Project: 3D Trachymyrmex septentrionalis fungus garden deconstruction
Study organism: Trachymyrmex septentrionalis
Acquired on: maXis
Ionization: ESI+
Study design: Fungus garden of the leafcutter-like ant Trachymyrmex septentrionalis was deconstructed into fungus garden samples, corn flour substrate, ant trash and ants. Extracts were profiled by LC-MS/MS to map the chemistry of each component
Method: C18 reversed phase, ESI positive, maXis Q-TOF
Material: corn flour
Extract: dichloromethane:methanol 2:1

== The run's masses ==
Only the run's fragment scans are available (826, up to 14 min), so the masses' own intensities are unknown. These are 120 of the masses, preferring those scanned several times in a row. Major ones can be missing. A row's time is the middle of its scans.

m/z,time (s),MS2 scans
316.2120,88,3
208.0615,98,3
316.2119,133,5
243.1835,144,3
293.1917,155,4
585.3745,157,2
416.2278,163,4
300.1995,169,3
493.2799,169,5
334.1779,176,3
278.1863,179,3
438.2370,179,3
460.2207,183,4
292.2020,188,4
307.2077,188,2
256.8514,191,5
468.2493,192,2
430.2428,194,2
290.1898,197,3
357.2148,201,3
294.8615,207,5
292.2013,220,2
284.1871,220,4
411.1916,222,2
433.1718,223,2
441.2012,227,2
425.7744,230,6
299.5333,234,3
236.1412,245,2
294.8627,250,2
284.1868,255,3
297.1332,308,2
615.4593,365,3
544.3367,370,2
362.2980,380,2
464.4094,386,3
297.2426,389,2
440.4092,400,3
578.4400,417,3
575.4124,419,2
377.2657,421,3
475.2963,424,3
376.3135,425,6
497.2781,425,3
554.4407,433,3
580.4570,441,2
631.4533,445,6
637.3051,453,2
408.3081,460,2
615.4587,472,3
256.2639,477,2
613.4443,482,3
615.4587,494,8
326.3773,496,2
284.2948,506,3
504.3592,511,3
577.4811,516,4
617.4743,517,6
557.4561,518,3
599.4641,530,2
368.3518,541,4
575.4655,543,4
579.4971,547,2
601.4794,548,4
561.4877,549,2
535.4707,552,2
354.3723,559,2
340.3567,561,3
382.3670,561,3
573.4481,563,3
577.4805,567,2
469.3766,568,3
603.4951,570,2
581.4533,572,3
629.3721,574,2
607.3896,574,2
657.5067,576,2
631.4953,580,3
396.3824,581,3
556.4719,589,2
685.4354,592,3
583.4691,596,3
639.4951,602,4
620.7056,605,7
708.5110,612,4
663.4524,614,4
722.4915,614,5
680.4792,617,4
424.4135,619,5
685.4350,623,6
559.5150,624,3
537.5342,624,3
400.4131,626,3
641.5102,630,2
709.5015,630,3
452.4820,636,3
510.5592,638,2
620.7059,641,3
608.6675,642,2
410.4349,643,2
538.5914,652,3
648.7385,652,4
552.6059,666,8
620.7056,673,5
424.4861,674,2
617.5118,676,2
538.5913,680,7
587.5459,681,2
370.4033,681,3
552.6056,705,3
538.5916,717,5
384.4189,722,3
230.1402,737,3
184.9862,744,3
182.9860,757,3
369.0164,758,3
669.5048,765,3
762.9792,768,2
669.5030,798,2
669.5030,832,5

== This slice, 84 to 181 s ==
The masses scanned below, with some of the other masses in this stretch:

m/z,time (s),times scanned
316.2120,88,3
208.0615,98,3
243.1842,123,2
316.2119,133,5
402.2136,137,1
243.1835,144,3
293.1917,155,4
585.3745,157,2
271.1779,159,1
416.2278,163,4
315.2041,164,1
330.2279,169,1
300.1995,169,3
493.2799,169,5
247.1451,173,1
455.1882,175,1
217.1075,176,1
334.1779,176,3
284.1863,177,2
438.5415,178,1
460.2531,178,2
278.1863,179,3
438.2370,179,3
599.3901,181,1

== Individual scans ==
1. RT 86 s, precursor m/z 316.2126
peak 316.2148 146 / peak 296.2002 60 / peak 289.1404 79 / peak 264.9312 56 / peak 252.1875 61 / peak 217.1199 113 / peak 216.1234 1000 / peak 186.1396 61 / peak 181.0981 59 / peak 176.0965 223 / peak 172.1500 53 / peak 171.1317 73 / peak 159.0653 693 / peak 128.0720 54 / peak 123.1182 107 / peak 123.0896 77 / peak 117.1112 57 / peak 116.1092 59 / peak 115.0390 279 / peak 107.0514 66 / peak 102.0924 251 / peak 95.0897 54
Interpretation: [M+H]+ of C16H29NO5; best candidate, uncertain: COC(=O)CCC(=O)OCCN1C(C)(C)CC(O)CC1(C)C. (p = 0.67). Class: Fatty Acyls. This scan alone may not settle the call.
Candidates for C16H29NO5 [M+H]+, with the chance of each:
  COC(=O)CCC(=O)OCCN1C(C)(C)CC(O)CC1(C)C: 0.67
  C=C(CC(=O)OC)OOCCN1C(C)(C)CC(O)CC1(C)C: 0.03
  something else: 0.30
Peaks:
  m/z 316.2148 C16H30NO5+ precursor
  m/z 216.1234 C10H18NO4+ loss of C6H12O
  m/z 159.0653 C7H11O4+ loss of C9H19NO
  m/z 128.0720 C6H10NO2+ loss of C10H20O3
  m/z 123.1182 C9H15+ loss of C7H15NO5
  m/z 115.0390 C5H7O3+
  m/z 102.0924 C5H12NO+

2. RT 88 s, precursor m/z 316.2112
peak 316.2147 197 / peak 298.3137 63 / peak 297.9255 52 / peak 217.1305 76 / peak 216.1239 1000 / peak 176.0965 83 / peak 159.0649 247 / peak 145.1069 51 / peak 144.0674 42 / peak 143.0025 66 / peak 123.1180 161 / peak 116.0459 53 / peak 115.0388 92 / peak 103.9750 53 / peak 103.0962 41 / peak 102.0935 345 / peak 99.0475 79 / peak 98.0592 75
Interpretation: [M+H]+ of C16H29NO5; best candidate, uncertain: COC(=O)CCC(=O)OCCN1C(C)(C)CC(O)CC1(C)C. (p = 0.67). Class: Fatty Acyls. This scan alone may not settle the call.
Candidates for C16H29NO5 [M+H]+, with the chance of each:
  COC(=O)CCC(=O)OCCN1C(C)(C)CC(O)CC1(C)C: 0.67
  C=C(CC(=O)OC)OOCCN1C(C)(C)CC(O)CC1(C)C: 0.03
  something else: 0.30
Peaks:
  m/z 316.2147 C16H30NO5+ precursor
  m/z 216.1239 C10H18NO4+ loss of C6H12O
  m/z 159.0649 C7H11O4+ loss of C9H19NO
  m/z 123.1180 C9H15+ loss of C7H15NO5
  m/z 115.0388 C5H7O3+

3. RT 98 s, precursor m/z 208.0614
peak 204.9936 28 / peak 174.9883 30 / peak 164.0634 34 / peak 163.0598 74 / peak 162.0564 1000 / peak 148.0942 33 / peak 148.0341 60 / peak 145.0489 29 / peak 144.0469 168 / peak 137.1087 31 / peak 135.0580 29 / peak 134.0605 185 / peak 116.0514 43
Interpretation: Tentative composition C10H10NO4+. The call may need more than this one scan. (p = 0.72).
Peaks:
  m/z 162.0564 C9H8NO2+ loss of CH2O2
  m/z 134.0605 C8H8NO+ loss of C2H2O3

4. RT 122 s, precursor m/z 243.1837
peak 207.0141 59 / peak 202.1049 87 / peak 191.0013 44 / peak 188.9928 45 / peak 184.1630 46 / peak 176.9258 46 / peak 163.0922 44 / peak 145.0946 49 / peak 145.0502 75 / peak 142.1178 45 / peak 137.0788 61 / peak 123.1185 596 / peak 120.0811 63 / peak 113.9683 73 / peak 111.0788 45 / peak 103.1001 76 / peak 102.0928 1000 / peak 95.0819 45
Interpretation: Low-mass fragments fit 120.0811 C8H10N+, 102.0928 C5H12NO+.

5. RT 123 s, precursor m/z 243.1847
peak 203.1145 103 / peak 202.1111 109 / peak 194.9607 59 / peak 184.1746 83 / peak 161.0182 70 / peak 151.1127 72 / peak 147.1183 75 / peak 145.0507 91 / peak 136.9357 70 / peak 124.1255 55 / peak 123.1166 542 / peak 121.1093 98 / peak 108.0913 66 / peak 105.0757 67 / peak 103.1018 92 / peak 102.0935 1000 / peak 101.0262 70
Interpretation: Low-mass fragments fit 147.1183 C11H15+, 123.1166 C9H15+.

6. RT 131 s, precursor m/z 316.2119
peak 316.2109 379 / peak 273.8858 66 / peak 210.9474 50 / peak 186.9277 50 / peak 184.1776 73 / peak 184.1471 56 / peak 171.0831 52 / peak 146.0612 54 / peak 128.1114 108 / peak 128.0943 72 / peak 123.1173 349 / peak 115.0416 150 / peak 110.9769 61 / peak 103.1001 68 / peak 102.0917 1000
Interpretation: Ion C16H30NO5+, likely [M+H]+ of C16H29NO5; structure open. (p = 0.87).
Candidates for C16H29NO5 [M+H]+, with the chance of each:
  COC(=O)CCC(=O)OCCN1C(C)(C)CC(O)CC1(C)C: 0.11
  CC1(C)CC(OC(=O)CCCC(=O)O)CC(C)(C)N1CCO (in silico): 0.03
  COC(=O)CCC(=O)OC1CC(C)(C)N(CCO)C(C)(C)C1 (in silico): 0.03
  something else: 0.83
Peaks:
  m/z 316.2109 C16H30NO5+ precursor
  m/z 146.0612 C9H8NO+
  m/z 123.1173 C9H15+ loss of C7H15NO5
  m/z 115.0416 C8H5N+•
  m/z 102.0917 C5H12NO+

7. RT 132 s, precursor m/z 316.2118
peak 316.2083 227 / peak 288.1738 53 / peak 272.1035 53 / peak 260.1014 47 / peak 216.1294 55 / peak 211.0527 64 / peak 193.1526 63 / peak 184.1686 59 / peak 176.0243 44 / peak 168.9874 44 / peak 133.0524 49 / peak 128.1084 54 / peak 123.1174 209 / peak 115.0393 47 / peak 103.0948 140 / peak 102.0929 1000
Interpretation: The ion is C16H30NO5+. This scan alone may not settle the call. Much of the strong signal is not assigned to this ion.

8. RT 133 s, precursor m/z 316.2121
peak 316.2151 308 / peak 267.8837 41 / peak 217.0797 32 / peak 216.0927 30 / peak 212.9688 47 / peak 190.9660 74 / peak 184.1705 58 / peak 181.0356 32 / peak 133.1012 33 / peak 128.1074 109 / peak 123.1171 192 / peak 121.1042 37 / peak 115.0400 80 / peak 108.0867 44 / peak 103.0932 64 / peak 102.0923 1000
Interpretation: Ion C16H30NO5+, likely [M+H]+ of C16H29NO5; structure open. (p = 0.88). Class: Fatty Acyls.
Candidates for C16H29NO5 [M+H]+, with the chance of each:
  COC(=O)CCC(=O)OCCN1C(C)(C)CC(O)CC1(C)C: 0.11
  CC1(C)CC(OC(=O)CCCC(=O)O)CC(C)(C)N1CCO (in silico): 0.03
  COC(=O)CCC(=O)OC1CC(C)(C)N(CCO)C(C)(C)C1 (in silico): 0.03
  something else: 0.83
Peaks:
  m/z 316.2151 C16H30NO5+ precursor
  m/z 184.1705 C11H22NO+ loss of C5H8O4
  m/z 128.1074 C7H14NO+ loss of C9H16O4
  m/z 123.1171 C9H15+ loss of C7H15NO5
  m/z 115.0400 C5H7O3+
  m/z 102.0923 C5H12NO+

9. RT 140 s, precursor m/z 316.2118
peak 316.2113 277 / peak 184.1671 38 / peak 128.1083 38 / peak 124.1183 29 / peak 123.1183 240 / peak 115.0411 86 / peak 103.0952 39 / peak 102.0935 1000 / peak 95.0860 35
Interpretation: The ion is C16H30NO5+. This scan alone may not settle the call. Much of the strong signal is not assigned to this ion.

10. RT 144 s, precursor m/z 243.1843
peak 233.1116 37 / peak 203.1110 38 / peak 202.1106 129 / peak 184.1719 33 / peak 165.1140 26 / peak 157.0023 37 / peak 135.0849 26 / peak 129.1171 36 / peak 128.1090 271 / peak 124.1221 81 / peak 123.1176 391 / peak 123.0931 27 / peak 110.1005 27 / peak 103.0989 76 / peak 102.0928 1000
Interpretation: Low-mass fragments fit 123.1176 C9H15+, 102.0928 C5H12NO+.

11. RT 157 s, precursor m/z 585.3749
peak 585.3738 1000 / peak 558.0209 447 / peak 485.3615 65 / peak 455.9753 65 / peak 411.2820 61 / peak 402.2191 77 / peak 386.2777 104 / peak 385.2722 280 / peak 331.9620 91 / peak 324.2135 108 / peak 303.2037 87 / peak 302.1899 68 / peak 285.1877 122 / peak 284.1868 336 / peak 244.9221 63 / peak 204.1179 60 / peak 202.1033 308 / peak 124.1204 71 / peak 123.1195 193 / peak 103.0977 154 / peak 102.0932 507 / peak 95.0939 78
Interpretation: Tentative composition C30H53N2O9+. This scan alone may not settle the call.

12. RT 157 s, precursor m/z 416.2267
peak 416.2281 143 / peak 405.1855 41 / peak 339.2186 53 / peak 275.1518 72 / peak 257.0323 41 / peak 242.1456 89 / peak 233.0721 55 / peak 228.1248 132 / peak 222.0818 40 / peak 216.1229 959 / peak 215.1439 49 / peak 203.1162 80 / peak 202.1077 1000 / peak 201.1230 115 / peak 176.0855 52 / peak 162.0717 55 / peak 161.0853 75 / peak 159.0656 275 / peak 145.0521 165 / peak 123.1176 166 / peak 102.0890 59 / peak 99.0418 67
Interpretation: Tentative composition C20H34NO8+. (p = 0.51).
Peaks:
  m/z 416.2281 C20H34NO8+ precursor
  m/z 339.2186 C19H31O5+ loss of CH3NO3
  m/z 275.1518 C13H23O6+ loss of C7H11NO2
  m/z 228.1248 C11H18NO4+ loss of C9H16O4
  m/z 216.1229 C10H18NO4+
  m/z 215.1439 C15H19O+
  m/z 202.1077 C9H16NO4+
  m/z 159.0656 C7H11O4+
  m/z 145.0521 C9H7NO+•
  m/z 123.1176 C9H15+

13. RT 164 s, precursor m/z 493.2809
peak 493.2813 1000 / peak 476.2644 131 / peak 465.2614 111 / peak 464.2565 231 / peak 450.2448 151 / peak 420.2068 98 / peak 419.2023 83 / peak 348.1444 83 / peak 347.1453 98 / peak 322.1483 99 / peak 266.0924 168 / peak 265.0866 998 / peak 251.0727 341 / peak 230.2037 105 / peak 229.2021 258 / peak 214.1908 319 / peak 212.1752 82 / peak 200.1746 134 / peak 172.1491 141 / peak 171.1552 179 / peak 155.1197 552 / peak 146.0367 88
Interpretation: Ion C28H37N4O4+, likely [M+H]+ of C28H36N4O4; structure open. This scan alone may not settle the call. (p = 0.87).
Candidates for C28H36N4O4 [M+H]+, with the chance of each:
  O=C1C2c3cc(ccc3OC2c2ccc(O)cc2)C2CC(O)=NCCCN1CCCCNCCCN2: 0.22
  O=C1CC2NCCCNCCCCN(CCCN1)C(=O)C=Cc1ccc(O)c(c1)Oc1ccc2cc1: 0.12
  O=C1CC2NCCCNCCCCN(CCCN1)C(=O)C1c3c(cccc32)OC1c1ccc(O)cc1: 0.12
  something else: 0.54
Peaks:
  m/z 493.2813 C28H37N4O4+ precursor
  m/z 464.2565 C27H34N3O4+ loss of CH3N
  m/z 265.0866 C17H13O3+
  m/z 251.0727 C16H11O3+
  m/z 229.2021 C11H25N4O+
  m/z 214.1908 C11H24N3O+
  m/z 212.1752 C11H22N3O+

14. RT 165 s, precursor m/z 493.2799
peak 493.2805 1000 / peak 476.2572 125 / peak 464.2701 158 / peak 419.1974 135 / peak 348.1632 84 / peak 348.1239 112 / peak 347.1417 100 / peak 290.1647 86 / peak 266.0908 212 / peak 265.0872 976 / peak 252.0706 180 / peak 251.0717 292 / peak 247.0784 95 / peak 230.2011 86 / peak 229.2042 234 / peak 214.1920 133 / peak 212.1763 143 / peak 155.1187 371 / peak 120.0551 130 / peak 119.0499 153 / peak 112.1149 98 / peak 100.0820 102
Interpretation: Ion C28H37N4O4+, likely [M+H]+ of C28H36N4O4; structure open. (p = 0.87).
Candidates for C28H36N4O4 [M+H]+, with the chance of each:
  O=C1C2c3cc(ccc3OC2c2ccc(O)cc2)C2CC(O)=NCCCN1CCCCNCCCN2: 0.27
  O=C1CC2NCCCNCCCCN(CCCN1)C(=O)C=Cc1ccc(O)c(c1)Oc1ccc2cc1: 0.15
  O=C1CC2NCCCNCCCCN(CCCN1)C(=O)C1c3c(cccc32)OC1c1ccc(O)cc1: 0.14
  something else: 0.44
Peaks:
  m/z 493.2805 C28H37N4O4+ precursor
  m/z 476.2572 C28H34N3O4+ loss of NH3
  m/z 419.1974 C25H27N2O4+ loss of C3H10N2
  m/z 348.1239 C21H18NO4+ loss of C7H19N3
  m/z 347.1417 C21H19N2O3+ loss of C7H18N2O
  m/z 290.1647 C19H20N3+
  m/z 265.0872 C17H13O3+
  m/z 251.0717 C16H11O3+
  m/z 214.1920 C11H24N3O+
  m/z 212.1763 C11H22N3O+
  m/z 155.1187 C8H15N2O+
  m/z 120.0551 C6H6N3+
  m/z 119.0499 C8H7O+

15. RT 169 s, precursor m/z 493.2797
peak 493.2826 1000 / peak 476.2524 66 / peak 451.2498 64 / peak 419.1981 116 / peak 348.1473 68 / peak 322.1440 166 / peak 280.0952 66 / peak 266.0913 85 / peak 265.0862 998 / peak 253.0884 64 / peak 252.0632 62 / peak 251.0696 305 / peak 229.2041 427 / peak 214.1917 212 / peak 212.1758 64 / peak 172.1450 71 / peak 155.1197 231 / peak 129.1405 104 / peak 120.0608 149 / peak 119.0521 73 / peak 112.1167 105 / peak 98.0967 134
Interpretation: Ion C28H37N4O4+, likely [M+H]+ of C28H36N4O4; structure open. (p = 0.89).
Candidates for C28H36N4O4 [M+H]+, with the chance of each:
  O=C1C2c3cc(ccc3OC2c2ccc(O)cc2)C2CC(O)=NCCCN1CCCCNCCCN2: 0.27
  O=C1CC2NCCCNCCCCN(CCCN1)C(=O)C=Cc1ccc(O)c(c1)Oc1ccc2cc1: 0.15
  O=C1CC2NCCCNCCCCN(CCCN1)C(=O)C1c3c(cccc32)OC1c1ccc(O)cc1: 0.14
  something else: 0.44
Peaks:
  m/z 493.2826 C28H37N4O4+ precursor
  m/z 419.1981 C25H27N2O4+ loss of C3H10N2
  m/z 322.1440 C20H20NO3+ loss of C8H17N3O
  m/z 265.0862 C17H13O3+
  m/z 253.0884 C16H13O3+
  m/z 229.2041 C11H25N4O+
  m/z 214.1917 C11H24N3O+
  m/z 212.1758 C11H22N3O+
  m/z 172.1450 C8H18N3O+
  m/z 98.0967 C6H12N+

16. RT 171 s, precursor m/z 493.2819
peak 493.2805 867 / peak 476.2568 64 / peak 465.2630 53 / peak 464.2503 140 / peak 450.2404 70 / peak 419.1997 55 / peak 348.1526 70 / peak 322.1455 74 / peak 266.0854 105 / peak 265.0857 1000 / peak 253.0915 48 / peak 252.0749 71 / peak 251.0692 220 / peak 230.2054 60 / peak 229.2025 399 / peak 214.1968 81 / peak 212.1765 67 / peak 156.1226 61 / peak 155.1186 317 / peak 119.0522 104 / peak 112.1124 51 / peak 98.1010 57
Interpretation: [M+H]+ of C28H36N4O4; a weak lead is O=C1C2c3cc(ccc3OC2c2ccc(O)cc2)C2CC(O)=NCCCN1CCCCNCCCN2 or something close to it. (p = 0.51).
Candidates for C28H36N4O4 [M+H]+, with the chance of each:
  O=C1C2c3cc(ccc3OC2c2ccc(O)cc2)C2CC(O)=NCCCN1CCCCNCCCN2: 0.35
  O=C1CC2NCCCNCCCCN(CCCN1)C(=O)C=Cc1ccc(O)c(c1)Oc1ccc2cc1: 0.12
  O=C1CC2NCCCNCCCCN(CCCN1)C(=O)C1c3c(cccc32)OC1c1ccc(O)cc1: 0.11
  O=C1CC2NCCCCNCCCN(CCCN1)C(=O)C1c3cc2ccc3OC1c1ccc(O)cc1: 0.06
  something else: 0.36
Peaks:
  m/z 493.2805 C28H37N4O4+ precursor
  m/z 476.2568 C28H34N3O4+ loss of NH3
  m/z 450.2404 C26H32N3O4+ loss of C2H5N
  m/z 419.1997 C25H27N2O4+ loss of C3H10N2
  m/z 322.1455 C20H20NO3+ loss of C8H17N3O
  m/z 266.0854 C19H10N2+•
  m/z 251.0692 C14H9N3O2+•
  m/z 229.2025 C11H25N4O+
  m/z 212.1765 C11H22N3O+
  m/z 155.1186 C8H15N2O+
  m/z 112.1124 C7H14N+

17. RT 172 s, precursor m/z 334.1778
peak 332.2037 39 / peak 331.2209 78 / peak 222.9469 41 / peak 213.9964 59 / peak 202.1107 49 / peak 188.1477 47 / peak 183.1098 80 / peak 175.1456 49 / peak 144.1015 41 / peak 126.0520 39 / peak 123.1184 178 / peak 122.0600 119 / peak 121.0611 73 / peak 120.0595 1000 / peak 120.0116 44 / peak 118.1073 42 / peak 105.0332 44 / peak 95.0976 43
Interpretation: Tentative composition C16H29ClNO4+. This scan alone may not settle the call. Much of the strong signal is not assigned to this ion.

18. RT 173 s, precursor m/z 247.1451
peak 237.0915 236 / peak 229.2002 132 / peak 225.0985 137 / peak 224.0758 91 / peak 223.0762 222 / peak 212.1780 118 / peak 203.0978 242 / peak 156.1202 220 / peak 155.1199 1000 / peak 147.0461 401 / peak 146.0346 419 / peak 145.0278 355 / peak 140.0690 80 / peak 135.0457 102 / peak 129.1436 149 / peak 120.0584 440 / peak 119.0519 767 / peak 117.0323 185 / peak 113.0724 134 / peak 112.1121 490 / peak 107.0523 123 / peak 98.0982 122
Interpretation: Low-mass fragments fit 113.0724 C5H9N2O+, 112.1121 C7H14N+.

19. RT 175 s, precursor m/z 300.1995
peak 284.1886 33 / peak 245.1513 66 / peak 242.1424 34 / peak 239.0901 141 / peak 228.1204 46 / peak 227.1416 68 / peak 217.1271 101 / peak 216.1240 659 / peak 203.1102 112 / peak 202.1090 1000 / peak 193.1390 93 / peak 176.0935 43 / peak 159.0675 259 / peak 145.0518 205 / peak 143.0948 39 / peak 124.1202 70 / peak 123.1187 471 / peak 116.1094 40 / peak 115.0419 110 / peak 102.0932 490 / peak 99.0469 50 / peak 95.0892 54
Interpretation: Probably not a sample metabolite as such: magnesium adduct ion, MgC12H31NO4Na+. (p = 0.56)

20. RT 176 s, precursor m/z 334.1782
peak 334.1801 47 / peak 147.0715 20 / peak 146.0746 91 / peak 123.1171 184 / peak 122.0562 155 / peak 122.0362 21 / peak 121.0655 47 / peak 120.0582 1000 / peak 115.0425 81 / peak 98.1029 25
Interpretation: Ion C16H29ClNO4+, likely [M+H]+ of C16H28ClNO4; structure open. (p = 0.74).
Candidates for C16H28ClNO4 [M+H]+, with the chance of each:
  CC1(C)CC(OC(=O)CCCC(=O)O)CC(C)(C)N1CCCl (in silico): 0.14
  something else: 0.86
Peaks:
  m/z 334.1801 C16H29ClNO4+ precursor
  m/z 146.0746 C7H13ClN+ loss of C9H16O4
  m/z 123.1171 C9H15+
  m/z 121.0655 C8H9O+
  m/z 120.0582 C5H11ClN+

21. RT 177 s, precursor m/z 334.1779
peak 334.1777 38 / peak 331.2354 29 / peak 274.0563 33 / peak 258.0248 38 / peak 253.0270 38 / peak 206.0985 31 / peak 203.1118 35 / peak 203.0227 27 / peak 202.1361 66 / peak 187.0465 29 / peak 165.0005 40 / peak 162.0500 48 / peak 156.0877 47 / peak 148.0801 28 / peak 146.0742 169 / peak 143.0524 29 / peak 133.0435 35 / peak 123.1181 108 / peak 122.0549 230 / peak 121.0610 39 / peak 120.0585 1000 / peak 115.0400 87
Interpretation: Ion C16H29ClNO4+, likely [M+H]+ of C16H28ClNO4; structure open. This scan alone may not settle the call. (p = 0.71).
Candidates for C16H28ClNO4 [M+H]+, with the chance of each:
  CC1(C)CC(OC(=O)CCCC(=O)O)CC(C)(C)N1CCCl (in silico): 0.10
  something else: 0.90
Peaks:
  m/z 334.1777 C16H29ClNO4+ precursor
  m/z 202.1361 C11H21ClN+ loss of C5H8O4
  m/z 146.0742 C7H13ClN+ loss of C9H16O4
  m/z 123.1181 C9H15+
  m/z 120.0585 C5H11ClN+
  m/z 115.0400 C5H7O3+

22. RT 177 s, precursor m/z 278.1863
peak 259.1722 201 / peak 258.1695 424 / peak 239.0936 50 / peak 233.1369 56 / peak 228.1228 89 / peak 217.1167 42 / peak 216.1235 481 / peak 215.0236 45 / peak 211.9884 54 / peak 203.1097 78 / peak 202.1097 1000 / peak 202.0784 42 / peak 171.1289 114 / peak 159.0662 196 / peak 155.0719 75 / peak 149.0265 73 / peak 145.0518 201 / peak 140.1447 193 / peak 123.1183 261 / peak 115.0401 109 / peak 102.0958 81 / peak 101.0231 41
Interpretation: Low-mass fragments fit 140.1447 C9H18N+, 123.1183 C9H15+.

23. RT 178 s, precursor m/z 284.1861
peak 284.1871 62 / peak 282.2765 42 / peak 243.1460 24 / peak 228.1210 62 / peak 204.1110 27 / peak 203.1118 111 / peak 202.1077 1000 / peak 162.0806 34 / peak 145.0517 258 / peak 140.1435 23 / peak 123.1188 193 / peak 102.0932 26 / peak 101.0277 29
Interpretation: Tentative composition C15H26NO4+. This scan alone may not settle the call. (p = 0.85).
Peaks:
  m/z 284.1871 C15H26NO4+ precursor
  m/z 202.1077 C9H16NO4+ loss of C6H10
  m/z 145.0517 C9H7NO+•

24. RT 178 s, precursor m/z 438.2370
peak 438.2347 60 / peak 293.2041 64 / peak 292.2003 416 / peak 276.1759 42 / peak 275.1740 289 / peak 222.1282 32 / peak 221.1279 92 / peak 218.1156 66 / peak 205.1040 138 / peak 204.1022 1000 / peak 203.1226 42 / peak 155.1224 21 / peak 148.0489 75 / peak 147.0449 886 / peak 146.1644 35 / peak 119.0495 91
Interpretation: Likely Dicoumaroyl Spermidine, O=C(C=Cc1ccc(O)cc1)NCCCCNCCCNC(=O)C=Cc1ccc(O)cc1 (C25H31N3O4, [M+H]+). (p = 0.78).
Candidates for C25H31N3O4 [M+H]+, with the chance of each:
  Dicoumaroyl Spermidine, O=C(C=Cc1ccc(O)cc1)NCCCCNCCCNC(=O)C=Cc1ccc(O)cc1: 0.78
  O=C1CC(c2ccc(O)cc2)NCCCN(C(=O)C=Cc2ccc(O)cc2)CCCCN1: 0.07
  something else: 0.15
Peaks:
  m/z 221.1279 C12H17N2O2+
  m/z 218.1156 C8H16N3O4+
  m/z 204.1022 C12H14NO2+
  m/z 147.0449 C9H7O2+ coumaroyl acylium
  m/z 119.0495 C8H7O+

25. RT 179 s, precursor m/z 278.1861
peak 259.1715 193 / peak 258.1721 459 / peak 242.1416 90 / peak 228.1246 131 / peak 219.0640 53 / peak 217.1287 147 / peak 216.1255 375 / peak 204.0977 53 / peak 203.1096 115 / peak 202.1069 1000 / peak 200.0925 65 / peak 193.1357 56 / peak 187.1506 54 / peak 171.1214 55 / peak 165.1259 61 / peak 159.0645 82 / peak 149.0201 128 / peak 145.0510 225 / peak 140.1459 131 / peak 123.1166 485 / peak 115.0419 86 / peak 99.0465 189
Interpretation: Low-mass fragments fit 123.1166 C9H15+.

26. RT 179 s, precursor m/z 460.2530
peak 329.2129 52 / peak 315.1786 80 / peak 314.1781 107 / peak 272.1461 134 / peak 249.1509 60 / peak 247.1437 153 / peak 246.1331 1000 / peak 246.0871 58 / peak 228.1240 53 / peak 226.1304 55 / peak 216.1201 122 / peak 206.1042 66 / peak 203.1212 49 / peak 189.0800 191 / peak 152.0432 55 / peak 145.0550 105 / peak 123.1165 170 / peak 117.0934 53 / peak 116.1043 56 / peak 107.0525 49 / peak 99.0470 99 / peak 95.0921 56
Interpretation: Ion C22H38NO9+, likely [M+H]+ of C22H37NO9; structure open. This scan alone may not settle the call. (p = 0.81).
Candidates for C22H37NO9 [M+H]+, with the chance of each:
  COC(=O)CCC(=O)OC1CC(C)(C)N(CCOC(=O)CCC(=O)OCCO)C(C)(C)C1 (in silico): 0.15
  something else: 0.85
Peaks:
  m/z 329.2129 C21H29O3+
  m/z 314.1781 C19H24NO3+
  m/z 249.1509 C15H21O3+
  m/z 246.1331 C11H20NO5+
  m/z 228.1240 C11H18NO4+
  m/z 226.1304 C8H20NO6+
  m/z 206.1042 C8H16NO5+
  m/z 189.0800 C11H11NO2+•
  m/z 123.1165 C9H15+

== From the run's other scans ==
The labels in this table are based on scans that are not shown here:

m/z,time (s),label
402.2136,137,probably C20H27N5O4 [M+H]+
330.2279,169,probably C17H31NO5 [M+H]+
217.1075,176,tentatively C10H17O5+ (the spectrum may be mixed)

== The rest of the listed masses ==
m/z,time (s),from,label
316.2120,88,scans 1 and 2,"tentatively COC(=O)CCC(=O)OCCN1C(C)(C)CC(O)CC1(C)C, C16H29NO5 [M+H]+, usually a lab contaminant"
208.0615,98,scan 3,tentatively C10H10NO4+
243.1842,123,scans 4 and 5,no label
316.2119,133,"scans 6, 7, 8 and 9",probably C16H29NO5 [M+H]+
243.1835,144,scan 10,no label
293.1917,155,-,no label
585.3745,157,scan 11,tentatively C30H53N2O9+
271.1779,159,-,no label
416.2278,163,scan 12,tentatively C20H34NO8+
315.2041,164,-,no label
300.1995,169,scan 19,probably a magnesium adduct ion
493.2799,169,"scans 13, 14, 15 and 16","tentatively O=C1C2c3cc(ccc3OC2c2ccc(O)cc2)C2CC(O)=NCCCN1CCCCNCCCN2 or an isomer, C28H36N4O4 [M+H]+"
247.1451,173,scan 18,no label
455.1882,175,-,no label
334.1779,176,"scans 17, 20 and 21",probably C16H28ClNO4 [M+H]+
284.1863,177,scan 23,tentatively C15H26NO4+
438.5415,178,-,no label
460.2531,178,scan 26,probably C22H37NO9 [M+H]+
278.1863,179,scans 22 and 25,no label
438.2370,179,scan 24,"likely Dicoumaroyl Spermidine, C25H31N3O4 [M+H]+"
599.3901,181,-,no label